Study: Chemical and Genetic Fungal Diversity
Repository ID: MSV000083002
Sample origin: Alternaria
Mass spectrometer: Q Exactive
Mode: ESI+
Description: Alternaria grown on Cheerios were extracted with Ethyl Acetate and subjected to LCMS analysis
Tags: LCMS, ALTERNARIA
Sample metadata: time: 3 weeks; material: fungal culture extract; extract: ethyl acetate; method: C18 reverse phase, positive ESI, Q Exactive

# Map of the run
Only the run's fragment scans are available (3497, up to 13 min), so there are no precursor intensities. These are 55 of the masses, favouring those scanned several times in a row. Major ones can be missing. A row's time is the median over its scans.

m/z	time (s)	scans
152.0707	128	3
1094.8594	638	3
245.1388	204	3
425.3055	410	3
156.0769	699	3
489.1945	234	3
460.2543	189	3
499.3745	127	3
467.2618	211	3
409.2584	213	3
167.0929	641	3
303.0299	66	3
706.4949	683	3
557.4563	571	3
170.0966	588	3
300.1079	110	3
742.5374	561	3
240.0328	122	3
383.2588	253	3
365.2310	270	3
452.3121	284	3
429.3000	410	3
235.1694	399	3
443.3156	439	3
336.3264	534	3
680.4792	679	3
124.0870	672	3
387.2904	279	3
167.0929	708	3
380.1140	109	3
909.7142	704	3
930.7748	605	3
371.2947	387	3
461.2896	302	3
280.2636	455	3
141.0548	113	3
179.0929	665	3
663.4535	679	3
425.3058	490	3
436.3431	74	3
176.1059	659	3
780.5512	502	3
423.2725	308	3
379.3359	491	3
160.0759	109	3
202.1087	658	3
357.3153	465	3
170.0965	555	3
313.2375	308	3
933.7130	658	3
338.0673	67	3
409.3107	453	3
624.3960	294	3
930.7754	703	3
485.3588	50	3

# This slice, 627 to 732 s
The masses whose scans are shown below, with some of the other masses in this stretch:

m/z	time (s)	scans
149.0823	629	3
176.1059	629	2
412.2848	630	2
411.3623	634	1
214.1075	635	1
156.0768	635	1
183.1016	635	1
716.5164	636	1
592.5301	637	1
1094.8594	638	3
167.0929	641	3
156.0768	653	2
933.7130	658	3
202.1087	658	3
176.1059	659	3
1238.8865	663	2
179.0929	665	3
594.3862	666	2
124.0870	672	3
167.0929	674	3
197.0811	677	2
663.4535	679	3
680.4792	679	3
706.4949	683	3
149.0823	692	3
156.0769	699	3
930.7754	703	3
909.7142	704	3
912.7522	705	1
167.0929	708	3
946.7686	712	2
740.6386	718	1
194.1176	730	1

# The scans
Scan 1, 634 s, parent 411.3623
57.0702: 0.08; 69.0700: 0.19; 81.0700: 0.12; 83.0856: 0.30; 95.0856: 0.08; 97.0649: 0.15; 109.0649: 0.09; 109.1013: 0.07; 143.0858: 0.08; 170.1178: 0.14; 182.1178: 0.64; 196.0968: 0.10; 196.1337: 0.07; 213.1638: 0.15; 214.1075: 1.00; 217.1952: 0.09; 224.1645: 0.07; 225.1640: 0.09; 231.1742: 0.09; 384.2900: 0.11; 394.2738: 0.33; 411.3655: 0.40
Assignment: Ion formula probably C29H47O+. Another ion of the same compound would help confirm this. Much of the strong signal is not assigned to this ion.

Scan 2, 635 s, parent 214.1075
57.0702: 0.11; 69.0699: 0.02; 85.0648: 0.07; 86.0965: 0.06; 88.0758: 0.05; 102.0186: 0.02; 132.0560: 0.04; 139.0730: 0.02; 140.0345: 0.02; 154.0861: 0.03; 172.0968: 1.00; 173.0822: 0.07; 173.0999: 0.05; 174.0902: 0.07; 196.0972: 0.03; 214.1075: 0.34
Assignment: Likely formula C10H15NO4 ([M+H]+, ion C10H16NO4+).
Annotated peaks:
  214.1075 C10H16NO4+ (precursor)
  172.0968 C8H14NO3+
  88.0758 C4H10NO+
  86.0965 C5H12N+
  85.0648 C5H9O+
  57.0702 C4H9+

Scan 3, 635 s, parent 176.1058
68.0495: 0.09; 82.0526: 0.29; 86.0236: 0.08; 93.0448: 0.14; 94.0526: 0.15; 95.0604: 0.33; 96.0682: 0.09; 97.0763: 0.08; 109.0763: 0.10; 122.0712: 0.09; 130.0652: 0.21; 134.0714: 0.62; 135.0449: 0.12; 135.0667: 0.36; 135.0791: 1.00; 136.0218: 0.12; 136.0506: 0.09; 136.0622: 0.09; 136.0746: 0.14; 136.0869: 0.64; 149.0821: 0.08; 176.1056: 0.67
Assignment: Small ions: 149.0821 C7H9N4+, 136.0869 C7H10N3+, 135.0667 C6H7N4+, 134.0714 C7H8N3+, 130.0652 C9H8N+, 122.0712 C6H8N3+, 109.0763 C6H9N2+, 68.0495 C4H6N+. Possible markers: 130.0652 (indole methylene). Formula: undetermined. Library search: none.

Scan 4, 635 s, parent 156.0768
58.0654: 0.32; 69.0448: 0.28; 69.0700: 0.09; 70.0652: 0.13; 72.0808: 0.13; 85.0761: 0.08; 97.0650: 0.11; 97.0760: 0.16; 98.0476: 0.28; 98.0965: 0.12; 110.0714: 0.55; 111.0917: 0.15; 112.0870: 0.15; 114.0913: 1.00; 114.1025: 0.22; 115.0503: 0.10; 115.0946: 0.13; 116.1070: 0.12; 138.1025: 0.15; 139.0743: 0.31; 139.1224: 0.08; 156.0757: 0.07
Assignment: The ion is C6H10N3O2+.
Annotated peaks:
  156.0757 C6H10N3O2+ (precursor)
  139.0743 C6H9N3O+•
  115.0503 C4H7N2O2+
  112.0870 C5H10N3+
  110.0714 C5H8N3+
  97.0760 C5H9N2+
  85.0761 C4H9N2+
  72.0808 C4H10N+
  70.0652 C4H8N+
  69.0700 C5H9+
  69.0448 C3H5N2+
  58.0654 C3H8N+

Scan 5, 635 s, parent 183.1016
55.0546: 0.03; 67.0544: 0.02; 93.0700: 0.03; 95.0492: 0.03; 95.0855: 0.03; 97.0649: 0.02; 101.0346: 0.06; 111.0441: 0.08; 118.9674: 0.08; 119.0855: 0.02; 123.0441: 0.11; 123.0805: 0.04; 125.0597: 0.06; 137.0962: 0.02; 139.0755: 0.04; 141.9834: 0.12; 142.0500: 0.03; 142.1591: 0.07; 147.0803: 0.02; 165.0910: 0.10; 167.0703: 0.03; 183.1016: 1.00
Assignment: Likely formula C10H14O3 ([M+H]+, ion C10H15O3+).
Annotated peaks:
  183.1016 C10H15O3+ (precursor)
  167.0703 C9H11O3+
  165.0910 C10H13O2+
  147.0803 C10H11O+
  139.0755 C8H11O2+
  137.0962 C9H13O+
  125.0597 C7H9O2+
  123.0805 C8H11O+
  123.0441 C7H7O2+
  119.0855 C9H11+
  111.0441 C6H7O2+
  97.0649 C6H9O+
  95.0855 C7H11+
  95.0492 C6H7O+
  93.0700 C7H9+
  67.0544 C5H7+
  55.0546 C4H7+

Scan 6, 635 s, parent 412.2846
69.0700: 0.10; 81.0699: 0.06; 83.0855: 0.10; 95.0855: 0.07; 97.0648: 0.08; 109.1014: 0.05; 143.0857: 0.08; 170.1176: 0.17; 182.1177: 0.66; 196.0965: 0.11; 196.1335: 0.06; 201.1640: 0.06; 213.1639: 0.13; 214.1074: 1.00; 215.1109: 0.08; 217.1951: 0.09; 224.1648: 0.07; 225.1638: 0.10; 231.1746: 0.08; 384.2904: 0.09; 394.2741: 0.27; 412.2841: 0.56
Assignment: The ion is C26H38NO3+. Class: Prenol lipids.
Annotated peaks:
  412.2841 C26H38NO3+ (precursor)
  394.2741 C26H36NO2+
  384.2904 C25H38NO2+
  231.1746 C16H23O+
  225.1638 C17H21+
  224.1648 C13H22NO2+
  217.1951 C16H25+
  213.1639 C16H21+
  201.1640 C15H21+
  196.1335 C11H18NO2+
  196.0965 C10H14NO3+
  182.1177 C10H16NO2+
  170.1176 C9H16NO2+
  143.0857 C11H11+
  109.1014 C8H13+
  97.0648 C6H9O+
  95.0855 C7H11+
  83.0855 C6H11+
  81.0699 C6H9+
  69.0700 C5H9+

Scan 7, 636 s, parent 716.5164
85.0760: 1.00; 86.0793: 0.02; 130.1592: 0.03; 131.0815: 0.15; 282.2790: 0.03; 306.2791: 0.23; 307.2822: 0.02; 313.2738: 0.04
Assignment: Ion formula probably C36H70N5O9+. Another ion of the same compound would help confirm this.
Annotated peaks:
  306.2791 C20H36NO+
  131.0815 C5H11N2O2+
  85.0760 C4H9N2+

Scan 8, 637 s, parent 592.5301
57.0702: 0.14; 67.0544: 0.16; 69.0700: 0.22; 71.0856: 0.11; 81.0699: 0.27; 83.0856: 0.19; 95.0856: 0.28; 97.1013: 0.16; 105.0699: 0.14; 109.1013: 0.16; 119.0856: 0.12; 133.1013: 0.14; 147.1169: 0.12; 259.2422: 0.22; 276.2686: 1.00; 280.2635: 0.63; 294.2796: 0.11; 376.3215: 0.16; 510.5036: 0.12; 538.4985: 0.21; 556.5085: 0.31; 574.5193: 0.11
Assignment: Ion formula probably C37H70NO4+.
Annotated peaks:
  574.5193 C37H68NO3+
  556.5085 C37H66NO2+
  538.4985 C37H64NO+
  510.5036 C36H64N+
  376.3215 C24H42NO2+
  294.2796 C19H36NO+
  280.2635 C18H34NO+
  276.2686 C19H34N+
  259.2422 C19H31+
  147.1169 C11H15+
  119.0856 C9H11+
  109.1013 C8H13+
  105.0699 C8H9+
  97.1013 C7H13+
  95.0856 C7H11+
  83.0856 C6H11+
  81.0699 C6H9+
  71.0856 C5H11+
  69.0700 C5H9+
  67.0544 C5H7+
  57.0702 C4H9+

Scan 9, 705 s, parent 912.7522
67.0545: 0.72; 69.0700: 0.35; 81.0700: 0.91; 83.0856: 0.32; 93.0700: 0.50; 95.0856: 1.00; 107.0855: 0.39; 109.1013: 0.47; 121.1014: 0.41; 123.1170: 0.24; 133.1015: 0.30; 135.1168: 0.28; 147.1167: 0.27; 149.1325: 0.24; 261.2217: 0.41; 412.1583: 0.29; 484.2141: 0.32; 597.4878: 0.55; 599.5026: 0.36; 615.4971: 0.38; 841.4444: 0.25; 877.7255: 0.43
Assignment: Small ions: 149.1325 C11H17+, 147.1167 C11H15+, 135.1168 C10H15+, 109.1013 C8H13+, 107.0855 C8H11+, 95.0856 C7H11+, 93.0700 C7H9+, 83.0856 C6H11+, 81.0700 C6H9+, 69.0700 C5H9+, 67.0545 C5H7+. Formula: undetermined. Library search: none.

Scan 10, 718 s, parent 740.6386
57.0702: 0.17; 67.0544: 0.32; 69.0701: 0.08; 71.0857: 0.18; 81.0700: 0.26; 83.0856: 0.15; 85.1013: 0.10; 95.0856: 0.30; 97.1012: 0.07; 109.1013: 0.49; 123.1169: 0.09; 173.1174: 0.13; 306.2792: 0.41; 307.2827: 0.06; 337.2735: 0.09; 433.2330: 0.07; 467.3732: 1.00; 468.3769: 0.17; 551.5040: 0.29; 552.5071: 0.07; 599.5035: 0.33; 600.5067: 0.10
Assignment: The ion is C44H86NO7+. Class: Glycerolipids.
Annotated peaks:
  551.5040 C35H67O4+
  467.3732 C28H51O5+
  337.2735 C21H37O3+
  306.2792 C20H36NO+
  173.1174 C9H17O3+
  109.1013 C8H13+
  97.1012 C7H13+
  95.0856 C7H11+
  85.1013 C6H13+
  83.0856 C6H11+
  81.0700 C6H9+
  71.0857 C5H11+
  69.0701 C5H9+
  67.0544 C5H7+
  57.0702 C4H9+

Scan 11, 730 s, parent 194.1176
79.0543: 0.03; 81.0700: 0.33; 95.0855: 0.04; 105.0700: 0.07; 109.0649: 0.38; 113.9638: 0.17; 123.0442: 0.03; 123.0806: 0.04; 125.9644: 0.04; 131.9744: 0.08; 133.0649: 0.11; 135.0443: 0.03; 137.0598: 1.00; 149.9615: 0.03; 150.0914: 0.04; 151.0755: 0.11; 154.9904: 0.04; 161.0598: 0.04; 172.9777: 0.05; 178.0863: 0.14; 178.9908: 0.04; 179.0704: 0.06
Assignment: Ion formula probably C11H16NO2+.
Annotated peaks:
  178.0863 C10H12NO2+
  151.0755 C9H11O2+
  137.0598 C8H9O2+
  133.0649 C9H9O+
  109.0649 C7H9O+
  105.0700 C8H9+
  95.0855 C7H11+
  81.0700 C6H9+

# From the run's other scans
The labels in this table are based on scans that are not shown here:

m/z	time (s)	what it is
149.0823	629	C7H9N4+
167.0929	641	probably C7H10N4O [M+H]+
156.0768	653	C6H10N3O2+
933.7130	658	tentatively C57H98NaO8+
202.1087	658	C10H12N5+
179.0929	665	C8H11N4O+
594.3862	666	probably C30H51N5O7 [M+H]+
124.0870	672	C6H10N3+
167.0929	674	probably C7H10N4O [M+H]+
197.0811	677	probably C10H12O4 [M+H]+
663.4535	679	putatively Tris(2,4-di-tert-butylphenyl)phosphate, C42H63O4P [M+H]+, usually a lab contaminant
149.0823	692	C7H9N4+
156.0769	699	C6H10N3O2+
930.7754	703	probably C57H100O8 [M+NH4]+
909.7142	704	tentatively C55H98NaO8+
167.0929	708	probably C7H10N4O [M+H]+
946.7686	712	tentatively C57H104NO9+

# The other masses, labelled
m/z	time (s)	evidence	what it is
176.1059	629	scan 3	unassigned
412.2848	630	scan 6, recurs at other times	C26H38NO3+ (perhaps background, or a peak's tail)
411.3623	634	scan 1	tentatively C29H47O+ (the spectrum may be mixed)
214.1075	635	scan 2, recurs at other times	probably C10H15NO4 [M+H]+ (perhaps background, or a peak's tail)
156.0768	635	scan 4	C6H10N3O2+
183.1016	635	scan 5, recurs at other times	probably C10H14O3 [M+H]+ (perhaps background, or a peak's tail)
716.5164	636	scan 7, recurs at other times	tentatively C36H70N5O9+ (perhaps background, or a peak's tail)
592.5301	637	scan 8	tentatively C37H70NO4+
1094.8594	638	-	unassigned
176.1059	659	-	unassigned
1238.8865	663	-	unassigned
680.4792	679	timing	probably [M+NH4]+ of the molecule that gives 663.4535 (putatively Tris(2,4-di-tert-butylphenyl)phosphate), usually a lab contaminant
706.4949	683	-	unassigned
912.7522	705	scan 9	unassigned
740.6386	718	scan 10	C44H86NO7+
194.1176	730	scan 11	tentatively C11H16NO2+

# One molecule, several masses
- At 679 s, 2 masses probably come from one molecule, putatively Tris(2,4-di-tert-butylphenyl)phosphate (C42H63O4P), usually a lab contaminant: 663.4535 [M+H]+ and 680.4792 [M+NH4]+.